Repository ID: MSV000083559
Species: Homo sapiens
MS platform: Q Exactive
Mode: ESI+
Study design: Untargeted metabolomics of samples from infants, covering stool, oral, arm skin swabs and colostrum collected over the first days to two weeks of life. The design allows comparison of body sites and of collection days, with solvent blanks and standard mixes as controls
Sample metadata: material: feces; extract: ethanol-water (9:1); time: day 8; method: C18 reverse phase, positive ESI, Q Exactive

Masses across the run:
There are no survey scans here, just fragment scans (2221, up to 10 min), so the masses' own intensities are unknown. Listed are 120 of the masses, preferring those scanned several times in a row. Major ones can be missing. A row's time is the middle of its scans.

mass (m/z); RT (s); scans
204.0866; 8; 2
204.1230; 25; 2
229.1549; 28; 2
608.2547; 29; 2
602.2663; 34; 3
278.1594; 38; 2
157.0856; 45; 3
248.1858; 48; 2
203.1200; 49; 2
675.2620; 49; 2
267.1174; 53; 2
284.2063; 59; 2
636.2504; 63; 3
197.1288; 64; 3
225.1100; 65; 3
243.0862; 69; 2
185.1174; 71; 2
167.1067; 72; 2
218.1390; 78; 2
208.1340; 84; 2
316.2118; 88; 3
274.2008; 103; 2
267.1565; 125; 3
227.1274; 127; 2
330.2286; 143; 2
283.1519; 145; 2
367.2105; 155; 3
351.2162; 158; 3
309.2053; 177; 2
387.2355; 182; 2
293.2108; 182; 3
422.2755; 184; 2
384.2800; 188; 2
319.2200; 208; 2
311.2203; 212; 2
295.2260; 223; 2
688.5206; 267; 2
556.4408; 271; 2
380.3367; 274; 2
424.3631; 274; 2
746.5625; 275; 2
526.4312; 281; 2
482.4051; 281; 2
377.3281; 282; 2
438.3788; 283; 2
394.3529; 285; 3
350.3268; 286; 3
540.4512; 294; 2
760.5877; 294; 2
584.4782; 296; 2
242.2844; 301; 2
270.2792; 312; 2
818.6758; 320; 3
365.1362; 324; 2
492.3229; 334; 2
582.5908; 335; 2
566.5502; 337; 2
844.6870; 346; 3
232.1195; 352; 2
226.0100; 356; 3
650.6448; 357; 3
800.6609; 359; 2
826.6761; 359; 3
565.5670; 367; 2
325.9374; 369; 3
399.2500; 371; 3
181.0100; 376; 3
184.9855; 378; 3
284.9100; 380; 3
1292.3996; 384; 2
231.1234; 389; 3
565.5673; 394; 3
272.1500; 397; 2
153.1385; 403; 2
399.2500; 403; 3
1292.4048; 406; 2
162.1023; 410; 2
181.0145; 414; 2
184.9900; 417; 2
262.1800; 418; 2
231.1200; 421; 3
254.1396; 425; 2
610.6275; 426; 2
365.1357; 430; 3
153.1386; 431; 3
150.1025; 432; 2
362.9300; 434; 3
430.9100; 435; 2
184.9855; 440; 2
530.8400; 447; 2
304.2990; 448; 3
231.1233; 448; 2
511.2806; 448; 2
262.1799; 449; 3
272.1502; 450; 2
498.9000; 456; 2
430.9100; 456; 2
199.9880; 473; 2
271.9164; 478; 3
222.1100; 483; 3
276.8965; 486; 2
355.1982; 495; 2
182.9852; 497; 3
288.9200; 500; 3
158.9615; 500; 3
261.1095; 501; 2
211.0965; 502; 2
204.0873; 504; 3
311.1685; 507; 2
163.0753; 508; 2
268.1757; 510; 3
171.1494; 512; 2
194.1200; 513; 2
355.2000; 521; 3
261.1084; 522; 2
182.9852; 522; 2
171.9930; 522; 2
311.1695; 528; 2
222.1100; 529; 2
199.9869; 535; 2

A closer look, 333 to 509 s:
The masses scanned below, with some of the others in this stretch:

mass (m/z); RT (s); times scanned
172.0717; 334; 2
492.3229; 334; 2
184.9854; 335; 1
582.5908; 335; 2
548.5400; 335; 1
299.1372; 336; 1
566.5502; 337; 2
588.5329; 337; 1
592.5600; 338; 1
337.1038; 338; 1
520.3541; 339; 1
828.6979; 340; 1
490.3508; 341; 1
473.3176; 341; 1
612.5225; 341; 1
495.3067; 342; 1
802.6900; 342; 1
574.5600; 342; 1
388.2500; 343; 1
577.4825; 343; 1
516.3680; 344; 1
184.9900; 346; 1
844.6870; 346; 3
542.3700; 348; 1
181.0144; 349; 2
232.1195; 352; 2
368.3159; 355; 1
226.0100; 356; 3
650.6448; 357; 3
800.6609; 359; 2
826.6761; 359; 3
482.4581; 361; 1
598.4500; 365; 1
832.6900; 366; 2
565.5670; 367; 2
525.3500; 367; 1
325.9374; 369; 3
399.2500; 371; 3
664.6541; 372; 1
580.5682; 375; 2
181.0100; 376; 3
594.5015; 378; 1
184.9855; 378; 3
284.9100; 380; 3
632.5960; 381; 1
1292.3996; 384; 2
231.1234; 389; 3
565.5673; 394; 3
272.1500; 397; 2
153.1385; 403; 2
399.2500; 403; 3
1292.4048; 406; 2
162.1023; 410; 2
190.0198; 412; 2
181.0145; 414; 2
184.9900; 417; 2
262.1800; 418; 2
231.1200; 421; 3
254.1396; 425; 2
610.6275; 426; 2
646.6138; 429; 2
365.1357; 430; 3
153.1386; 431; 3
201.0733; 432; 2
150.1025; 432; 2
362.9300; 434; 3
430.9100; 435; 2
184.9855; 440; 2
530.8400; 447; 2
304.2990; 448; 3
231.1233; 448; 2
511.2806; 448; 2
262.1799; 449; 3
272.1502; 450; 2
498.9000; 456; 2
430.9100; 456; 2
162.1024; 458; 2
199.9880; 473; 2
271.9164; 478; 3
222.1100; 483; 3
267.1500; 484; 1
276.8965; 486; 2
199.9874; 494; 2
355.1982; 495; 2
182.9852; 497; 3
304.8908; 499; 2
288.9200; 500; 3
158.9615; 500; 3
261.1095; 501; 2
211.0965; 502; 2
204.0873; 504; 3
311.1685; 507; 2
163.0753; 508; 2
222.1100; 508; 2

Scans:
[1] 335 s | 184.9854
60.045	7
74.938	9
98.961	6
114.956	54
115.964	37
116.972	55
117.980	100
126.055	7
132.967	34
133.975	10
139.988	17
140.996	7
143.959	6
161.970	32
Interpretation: Likely inorganic or metal-containing ion.

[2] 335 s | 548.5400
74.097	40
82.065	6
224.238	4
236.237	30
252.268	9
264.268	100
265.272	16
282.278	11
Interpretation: Level 3: Cer 36:1;O2 | C36H71NO3 | [M+H-H2O]+.
Fragment ions:
74.097 = C4H12N+
82.065 = C5H8N+
224.238 = C15H30N+
236.237 = C16H30N+
252.268 = C17H34N+
264.268 = C18H34N+
282.278 = C18H36NO+

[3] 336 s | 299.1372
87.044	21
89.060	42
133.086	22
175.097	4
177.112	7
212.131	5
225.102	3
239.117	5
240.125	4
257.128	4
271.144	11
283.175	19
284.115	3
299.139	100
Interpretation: Tentative composition C17H19N2O3+.
Fragment ions:
87.044 = C4H7O2+
212.131 = C14H16N2+•
225.102 = C14H13N2O+ (loss of C3H6O2)
239.117 = C15H15N2O+ (loss of C2H4O2)
257.128 = C15H17N2O2+ (loss of C2H2O)
271.144 = C16H19N2O2+ (loss of CO)
299.139 = precursor

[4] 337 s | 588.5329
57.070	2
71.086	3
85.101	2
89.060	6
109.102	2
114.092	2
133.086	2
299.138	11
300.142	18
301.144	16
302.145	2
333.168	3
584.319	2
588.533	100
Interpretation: The ion is C36H71NNaO3+. This ion alone may not settle the call.

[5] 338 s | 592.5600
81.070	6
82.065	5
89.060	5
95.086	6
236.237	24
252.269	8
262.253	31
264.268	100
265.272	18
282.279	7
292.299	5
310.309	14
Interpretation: Fragments with one fitting formula: 95.086 C7H11+, 89.060 C4H9O2+, 82.065 C5H8N+, 81.070 C6H9+.

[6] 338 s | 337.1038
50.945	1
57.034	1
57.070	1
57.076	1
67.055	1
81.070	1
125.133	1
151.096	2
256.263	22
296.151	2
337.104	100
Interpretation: Tentative composition C18H18NaO5+. A better scan would help confirm this.

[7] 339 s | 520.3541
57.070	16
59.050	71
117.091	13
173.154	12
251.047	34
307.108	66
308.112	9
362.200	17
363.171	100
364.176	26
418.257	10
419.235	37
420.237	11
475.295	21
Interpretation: Likely formula C30H47O4P ([M+NH4]+, ion C30H51NO4P+). A better scan would help confirm this.
Possible structures for C30H47O4P [M+NH4]+ (probability):
bis(2,4-ditert-butylphenyl) ethyl phosphate, CCOP(=O)(Oc1ccc(C(C)(C)C)cc1C(C)(C)C)Oc1ccc(C(C)(C)C)cc1C(C)(C)C: 35%
other: 65%
Fragment ions:
57.070 = C4H9+
59.050 = C3H7O+
251.047 = C12H12O4P+
307.108 = C16H20O4P+
362.200 = C21H31O3P+•
363.171 = C20H28O4P+
419.235 = C24H36O4P+
475.295 = C28H44O4P+ (loss of C2H7N)

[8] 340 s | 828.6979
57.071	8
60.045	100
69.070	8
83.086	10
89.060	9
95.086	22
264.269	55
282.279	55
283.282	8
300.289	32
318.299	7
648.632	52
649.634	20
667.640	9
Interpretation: Probably HexCer 42:1;O3, C48H93NO9, as [M+H]+. A better scan would help confirm this.
Fragment ions:
57.071 = C4H9+
60.045 = C2H6NO+
69.070 = C5H9+
83.086 = C6H11+
95.086 = C7H11+
264.269 = C18H34N+
282.279 = C18H36NO+
300.289 = C18H38NO2+
318.299 = C18H40NO3+
648.632 = C42H82NO3+
667.640 = C46H83O2+

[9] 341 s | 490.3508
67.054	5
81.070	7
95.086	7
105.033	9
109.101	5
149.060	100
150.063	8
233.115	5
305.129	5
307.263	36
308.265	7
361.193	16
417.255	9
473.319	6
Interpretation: Likely formula C29H44O5 ([M+NH4]+, ion C29H48NO5+). A better scan would help confirm this.
Possible structures for C29H44O5 [M+NH4]+ (probability):
CCCCCC=CCC=CCCCCCCCC(=O)OCCOCCOC(=O)c1ccccc1 (in silico): 15%
other: 85%
Fragment ions:
67.054 = C5H7+
81.070 = C6H9+
95.086 = C7H11+
105.033 = C7H5O+
109.101 = C8H13+
149.060 = C9H9O2+
307.263 = C20H35O2+

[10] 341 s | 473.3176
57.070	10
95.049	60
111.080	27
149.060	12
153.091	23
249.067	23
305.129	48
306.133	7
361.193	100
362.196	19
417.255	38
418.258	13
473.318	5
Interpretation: Likely formula C29H45O3P ([M+H]+, ion C29H46O3P+). Class: Benzene and substituted derivatives. A better scan would help confirm this.
Possible structures for C29H45O3P [M+H]+ (probability):
CC(C)(C)c1ccc(OP(C)(=O)Oc2ccc(C(C)(C)C)cc2C(C)(C)C)c(C(C)(C)C)c1: 22%
bis(2,4-ditert-butylphenyl) methyl phosphite, COP(Oc1ccc(C(C)(C)C)cc1C(C)(C)C)Oc1ccc(C(C)(C)C)cc1C(C)(C)C: 12%
Cc1cc(C(C)(C)C)c(OP(O)Oc2ccc(C(C)(C)C)cc2C(C)(C)C)c(C(C)(C)C)c1: 10%
other: 56%
Fragment ions:
57.070 = C4H9+
249.067 = C13H14O3P+
305.129 = C17H22O3P+
361.193 = C21H30O3P+
417.255 = C25H38O3P+ (loss of C4H8)
473.318 = precursor

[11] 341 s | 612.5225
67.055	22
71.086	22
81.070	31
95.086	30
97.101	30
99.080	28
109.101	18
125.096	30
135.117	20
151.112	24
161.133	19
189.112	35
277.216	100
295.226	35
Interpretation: Tentative formulas, best first: C36H70NO6+ 0.40. Fragments with one fitting formula: 161.133 C12H17+, 135.117 C10H15+, 109.101 C8H13+, 97.101 C7H13+, 95.086 C7H11+, 81.070 C6H9+, 71.086 C5H11+, 67.055 C5H7+.

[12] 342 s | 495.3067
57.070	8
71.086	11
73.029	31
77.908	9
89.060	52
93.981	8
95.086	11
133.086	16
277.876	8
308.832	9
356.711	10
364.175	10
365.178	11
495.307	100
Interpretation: Appears at about the same time as scan 9, and together they fit one molecule, C29H44O5, as [M+NH4]+ there and [M+Na]+ here. That would make the ion C29H44NaO5+.
Fragment ions:
57.070 = C4H9+
71.086 = C5H11+
73.029 = C3H5O2+
95.086 = C7H11+
495.307 = precursor

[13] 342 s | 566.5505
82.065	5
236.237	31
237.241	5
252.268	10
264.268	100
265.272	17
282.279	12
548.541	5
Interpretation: Elutes with scan 2, and the two masses fit one molecule, C36H71NO3, as [M+H-H2O]+ there and [M+H]+ here. Fragments are those of a ceramide. Mass fits Cer 36:1;O2, C36H71NO3, as [M+H]+.
Fragment ions:
82.065 = C5H8N+
236.237 = C16H30N+
252.268 = C17H34N+
264.268 = C18H34N+
282.279 = C18H36NO+
548.541 = C36H70NO2+ (loss of H2O)

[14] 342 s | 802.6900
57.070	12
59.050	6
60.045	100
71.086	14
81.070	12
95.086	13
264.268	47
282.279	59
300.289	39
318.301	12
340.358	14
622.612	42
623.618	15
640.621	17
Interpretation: Fragments with one fitting formula: 95.086 C7H11+, 81.070 C6H9+, 71.086 C5H11+, 60.045 C2H6NO+, 59.050 C3H7O+, 57.070 C4H9+.

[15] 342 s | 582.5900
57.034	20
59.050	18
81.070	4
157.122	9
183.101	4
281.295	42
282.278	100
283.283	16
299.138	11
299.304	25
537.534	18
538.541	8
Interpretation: Tentatively N-[2-(hexadecanoylamino)ethyl]octadecanamide, CCCCCCCCCCCCCCCCCC(=O)NCCNC(=O)CCCCCCCCCCCCCCC or a related isomer (C36H72N2O2, [M+NH4]+).
Fragment ions:
57.034 = C3H5O+
59.050 = C3H7O+
81.070 = C6H9+
157.122 = C9H17O2+
281.295 = C18H37N2+
282.278 = C18H36NO+
299.304 = C18H39N2O+
537.534 = C34H69N2O2+ (loss of C2H7N)

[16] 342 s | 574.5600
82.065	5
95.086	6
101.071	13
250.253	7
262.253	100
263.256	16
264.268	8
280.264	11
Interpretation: Probably Cer 38:2;O2, C38H73NO3, as [M+H-H2O]+.
Fragment ions:
82.065 = C5H8N+
95.086 = C7H11+
250.253 = C17H32N+
262.253 = C18H32N+
264.268 = C18H34N+
280.264 = C18H34NO+

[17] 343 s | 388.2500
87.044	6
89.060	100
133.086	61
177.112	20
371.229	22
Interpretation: Tentative formulas, best first: C20H38NO4S+ 0.16. Fragments with one fitting formula: 89.060 C4H9O2+, 87.044 C4H7O2+.

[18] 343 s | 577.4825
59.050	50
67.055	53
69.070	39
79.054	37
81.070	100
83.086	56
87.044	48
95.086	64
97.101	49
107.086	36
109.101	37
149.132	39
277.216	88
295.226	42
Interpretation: Tentative formulas, best first: C36H65O5+ 0.77. Under C36H65O5+: assigned product ions: 295.226 C18H31O3+, 277.216 C18H29O2+, 149.132 C11H17+, 109.101 C8H13+, 107.086 C8H11+, 97.101 C7H13+, 95.086 C7H11+, 87.044 C4H7O2+, 83.086 C6H11+, 81.070 C6H9+, 79.054 C6H7+, 69.070 C5H9+, 67.055 C5H7+, 59.050 C3H7O+.

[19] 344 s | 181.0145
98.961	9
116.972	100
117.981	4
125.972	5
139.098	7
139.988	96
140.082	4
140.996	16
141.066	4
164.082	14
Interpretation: Reads as nickel adduct ion (NiC6H9N3+).

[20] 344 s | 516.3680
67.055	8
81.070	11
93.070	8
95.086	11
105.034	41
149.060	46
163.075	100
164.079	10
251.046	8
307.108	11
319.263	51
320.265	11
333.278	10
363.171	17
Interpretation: Fragments with one fitting formula: 95.086 C7H11+, 93.070 C7H9+, 81.070 C6H9+, 67.055 C5H7+.

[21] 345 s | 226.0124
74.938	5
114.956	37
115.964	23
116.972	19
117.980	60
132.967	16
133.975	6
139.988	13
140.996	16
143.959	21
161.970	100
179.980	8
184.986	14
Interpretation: Likely inorganic or metal-containing ion.

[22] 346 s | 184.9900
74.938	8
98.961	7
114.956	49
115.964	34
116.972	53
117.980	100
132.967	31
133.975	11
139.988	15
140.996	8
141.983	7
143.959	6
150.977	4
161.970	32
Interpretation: Likely inorganic or metal-containing ion.

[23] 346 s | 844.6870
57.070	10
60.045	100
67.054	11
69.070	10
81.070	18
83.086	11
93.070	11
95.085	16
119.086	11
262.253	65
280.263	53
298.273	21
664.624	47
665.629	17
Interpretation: A weak lead: HexCer 42:1;O4, C48H93NO10, [M+H]+.
Fragment ions:
57.070 = C4H9+
60.045 = C2H6NO+
67.054 = C5H7+
69.070 = C5H9+
81.070 = C6H9+
83.086 = C6H11+
93.070 = C7H9+
95.085 = C7H11+
119.086 = C9H11+
262.253 = C18H32N+
280.263 = C18H34NO+
298.273 = C18H36NO2+
664.624 = C42H82NO4+

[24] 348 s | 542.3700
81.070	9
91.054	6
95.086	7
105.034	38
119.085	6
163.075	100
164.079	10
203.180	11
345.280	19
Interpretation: Tentative formulas, best first: C29H52NO8+ 0.50. Fragments with one fitting formula: 119.085 C9H11+, 95.086 C7H11+, 91.054 C7H7+, 81.070 C6H9+.

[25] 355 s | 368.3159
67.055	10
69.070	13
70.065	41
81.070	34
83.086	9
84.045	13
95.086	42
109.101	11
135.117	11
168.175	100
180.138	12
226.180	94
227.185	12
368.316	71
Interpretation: The ion is C22H42NO3+.
Fragment ions:
67.055 = C5H7+
69.070 = C5H9+
70.065 = C4H8N+
81.070 = C6H9+
83.086 = C6H11+
84.045 = C4H6NO+
95.086 = C7H11+
109.101 = C8H13+
135.117 = C10H15+
168.175 = C11H22N+
180.138 = C11H18NO+
226.180 = C13H24NO2+
368.316 = precursor

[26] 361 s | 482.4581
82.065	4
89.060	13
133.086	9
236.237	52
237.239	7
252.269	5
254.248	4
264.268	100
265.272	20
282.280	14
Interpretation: Lipid: Cer 30:1;O2 (C30H59NO3, [M+H]+). Only the total of carbons and double bonds is known.
Fragment ions:
82.065 = C5H8N+
236.237 = C16H30N+
252.269 = C17H34N+
254.248 = C16H32NO+
264.268 = C18H34N+
282.280 = C18H36NO+

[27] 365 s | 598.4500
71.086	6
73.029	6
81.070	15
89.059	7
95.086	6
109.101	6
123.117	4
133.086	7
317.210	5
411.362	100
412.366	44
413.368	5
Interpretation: Fragments with one fitting formula: 109.101 C8H13+, 95.086 C7H11+, 89.059 C4H9O2+, 81.070 C6H9+, 73.029 C3H5O2+, 71.086 C5H11+.

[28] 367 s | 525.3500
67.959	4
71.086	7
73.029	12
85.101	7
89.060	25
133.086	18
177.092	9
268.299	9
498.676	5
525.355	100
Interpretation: Tentative formulas, best first: C28H49N2O7+ 0.08. Fragments with one fitting formula: 89.060 C4H9O2+, 85.101 C6H13+, 73.029 C3H5O2+, 71.086 C5H11+.

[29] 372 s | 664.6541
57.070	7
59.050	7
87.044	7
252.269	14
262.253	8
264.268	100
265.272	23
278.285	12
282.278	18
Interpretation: Likely formula C43H85NO3 ([M+H]+, ion C43H86NO3+). Class: Sphingolipids.
Fragment ions:
57.070 = C4H9+
59.050 = C3H7O+
87.044 = C4H7O2+
252.269 = C17H34N+
262.253 = C18H32N+
264.268 = C18H34N+
278.285 = C19H36N+
282.278 = C18H36NO+

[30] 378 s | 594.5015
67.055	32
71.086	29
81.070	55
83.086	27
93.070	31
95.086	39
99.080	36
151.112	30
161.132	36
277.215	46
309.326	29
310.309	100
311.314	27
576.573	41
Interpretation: Fragments with one fitting formula: 161.132 C12H17+, 95.086 C7H11+, 93.070 C7H9+, 83.086 C6H11+, 81.070 C6H9+, 71.086 C5H11+, 67.055 C5H7+.

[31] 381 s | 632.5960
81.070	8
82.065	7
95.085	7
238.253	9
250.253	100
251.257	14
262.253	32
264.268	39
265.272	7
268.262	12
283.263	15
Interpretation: ceramide; Cer 41:3;O2; C41H77NO3; [M+H]+.
Fragment ions:
81.070 = C6H9+
82.065 = C5H8N+
95.085 = C7H11+
238.253 = C16H32N+
250.253 = C17H32N+
262.253 = C18H32N+
264.268 = C18H34N+
268.262 = C17H34NO+
283.263 = C18H35O2+

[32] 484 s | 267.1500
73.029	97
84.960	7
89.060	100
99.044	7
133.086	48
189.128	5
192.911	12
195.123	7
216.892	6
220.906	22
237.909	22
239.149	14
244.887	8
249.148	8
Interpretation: Not annotated.

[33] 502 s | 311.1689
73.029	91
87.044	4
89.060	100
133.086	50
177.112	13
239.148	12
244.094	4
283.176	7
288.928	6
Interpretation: Likely formula C13H26O8 ([M+H]+, ion C13H27O8+). Class: Carboxylic acids and derivatives.
Possible structures for C13H26O8 [M+H]+ (probability):
O=COCCOCCOCCOCCOCCOCCO: 50%
O=C(O)CCOCCOCCOCCOCCOCCO: 3%
other: 47%
Fragment ions:
73.029 = C3H5O2+
87.044 = C4H7O2+
89.060 = C4H9O2+
133.086 = C6H13O3+
177.112 = C8H17O4+
239.148 = C10H23O6+ (loss of C3H4O2)
283.176 = C12H27O7+ (loss of CO)

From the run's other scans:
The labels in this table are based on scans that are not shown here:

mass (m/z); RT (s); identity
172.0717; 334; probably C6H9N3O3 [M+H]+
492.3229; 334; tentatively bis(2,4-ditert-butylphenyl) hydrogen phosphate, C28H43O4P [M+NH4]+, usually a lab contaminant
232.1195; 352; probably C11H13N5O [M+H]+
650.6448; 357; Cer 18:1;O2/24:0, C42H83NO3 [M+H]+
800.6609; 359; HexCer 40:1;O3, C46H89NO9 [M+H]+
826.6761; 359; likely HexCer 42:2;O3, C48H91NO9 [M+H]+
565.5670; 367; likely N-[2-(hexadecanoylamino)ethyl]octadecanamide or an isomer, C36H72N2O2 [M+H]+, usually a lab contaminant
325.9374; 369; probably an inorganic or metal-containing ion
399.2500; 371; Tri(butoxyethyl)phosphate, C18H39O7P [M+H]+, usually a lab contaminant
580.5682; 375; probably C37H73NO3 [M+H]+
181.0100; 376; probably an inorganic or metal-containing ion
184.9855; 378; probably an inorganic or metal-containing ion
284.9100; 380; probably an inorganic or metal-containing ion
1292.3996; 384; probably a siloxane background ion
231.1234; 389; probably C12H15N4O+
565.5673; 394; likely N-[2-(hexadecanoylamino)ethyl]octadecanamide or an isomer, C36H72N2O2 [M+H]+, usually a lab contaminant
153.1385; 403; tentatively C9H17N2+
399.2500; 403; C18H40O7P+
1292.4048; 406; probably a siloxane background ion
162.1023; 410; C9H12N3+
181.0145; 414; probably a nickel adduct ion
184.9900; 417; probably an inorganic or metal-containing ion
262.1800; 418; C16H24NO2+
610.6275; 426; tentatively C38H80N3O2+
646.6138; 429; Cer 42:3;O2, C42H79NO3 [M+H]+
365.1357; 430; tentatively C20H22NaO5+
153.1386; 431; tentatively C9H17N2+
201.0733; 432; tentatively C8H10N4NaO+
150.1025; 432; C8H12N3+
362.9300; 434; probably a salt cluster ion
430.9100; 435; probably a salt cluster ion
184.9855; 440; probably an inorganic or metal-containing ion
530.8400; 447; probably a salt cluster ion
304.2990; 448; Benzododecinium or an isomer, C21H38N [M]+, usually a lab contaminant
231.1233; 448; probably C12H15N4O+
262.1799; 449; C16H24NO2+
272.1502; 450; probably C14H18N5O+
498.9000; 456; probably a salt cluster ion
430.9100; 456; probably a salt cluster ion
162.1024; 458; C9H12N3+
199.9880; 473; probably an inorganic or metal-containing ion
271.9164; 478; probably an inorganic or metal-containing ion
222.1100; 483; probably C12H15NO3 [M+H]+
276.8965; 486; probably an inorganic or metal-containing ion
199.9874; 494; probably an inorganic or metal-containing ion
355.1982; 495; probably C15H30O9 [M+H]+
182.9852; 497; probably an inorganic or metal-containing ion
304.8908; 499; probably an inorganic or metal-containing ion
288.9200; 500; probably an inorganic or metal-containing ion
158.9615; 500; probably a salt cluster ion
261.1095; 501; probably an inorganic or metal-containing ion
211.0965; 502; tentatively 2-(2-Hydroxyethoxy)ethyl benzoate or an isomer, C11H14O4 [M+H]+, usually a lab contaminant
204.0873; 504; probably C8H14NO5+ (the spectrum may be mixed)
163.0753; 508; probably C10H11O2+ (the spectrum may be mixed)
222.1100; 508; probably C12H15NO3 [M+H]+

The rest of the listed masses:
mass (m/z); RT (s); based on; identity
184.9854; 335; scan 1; probably an inorganic or metal-containing ion
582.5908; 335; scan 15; tentatively N-[2-(hexadecanoylamino)ethyl]octadecanamide or an isomer, C36H72N2O2 [M+NH4]+, usually a lab contaminant
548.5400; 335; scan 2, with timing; probably [M+H-H2O]+ of the molecule that gives 566.5502 (Cer 36:1;O2)
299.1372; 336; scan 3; tentatively C17H19N2O3+
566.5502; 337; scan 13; Cer 36:1;O2, C36H71NO3 [M+H]+
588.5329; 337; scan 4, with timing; probably [M+Na]+ of the molecule that gives 566.5502 (Cer 36:1;O2)
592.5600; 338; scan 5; unknown
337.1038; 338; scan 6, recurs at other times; tentatively C18H18NaO5+ (perhaps background, or a peak's tail)
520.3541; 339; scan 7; probably C30H47O4P [M+NH4]+
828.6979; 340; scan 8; likely HexCer 42:1;O3, C48H93NO9 [M+H]+
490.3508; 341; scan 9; probably C29H44O5 [M+NH4]+
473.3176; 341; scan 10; probably C29H45O3P [M+H]+
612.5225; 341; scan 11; unknown
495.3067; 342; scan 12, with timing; probably [M+Na]+ of the molecule that gives 490.3508 (C29H44O5)
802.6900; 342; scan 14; unknown
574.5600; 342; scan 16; likely Cer 38:2;O2, C38H73NO3 [M+H-H2O]+
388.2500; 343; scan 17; unknown
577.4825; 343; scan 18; unknown
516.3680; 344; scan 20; unknown
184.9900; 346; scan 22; probably an inorganic or metal-containing ion
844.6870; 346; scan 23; tentatively HexCer 42:1;O4, C48H93NO10 [M+H]+
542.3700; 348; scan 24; unknown
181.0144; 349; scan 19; probably a nickel adduct ion
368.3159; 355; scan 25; C22H42NO3+
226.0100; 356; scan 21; probably an inorganic or metal-containing ion
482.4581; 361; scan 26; Cer 30:1;O2, C30H59NO3 [M+H]+
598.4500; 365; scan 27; unknown
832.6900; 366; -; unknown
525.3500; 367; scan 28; unknown
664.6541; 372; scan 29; probably C43H85NO3 [M+H]+
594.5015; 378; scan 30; unknown
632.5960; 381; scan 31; Cer 41:3;O2, C41H77NO3 [M+H]+
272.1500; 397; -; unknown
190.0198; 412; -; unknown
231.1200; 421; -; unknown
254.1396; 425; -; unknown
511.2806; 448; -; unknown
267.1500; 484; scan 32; unknown
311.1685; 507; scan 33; probably C13H26O8 [M+H]+

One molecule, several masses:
- At 337 s, 3 masses probably come from one molecule, Cer 36:1;O2 (C36H71NO3): 566.5502 [M+H]+, 588.5329 [M+Na]+ and 548.5400 [M+H-H2O]+.
- At 341 s, 2 masses probably come from one molecule, C29H44O5: 490.3508 [M+NH4]+ and 495.3067 [M+Na]+.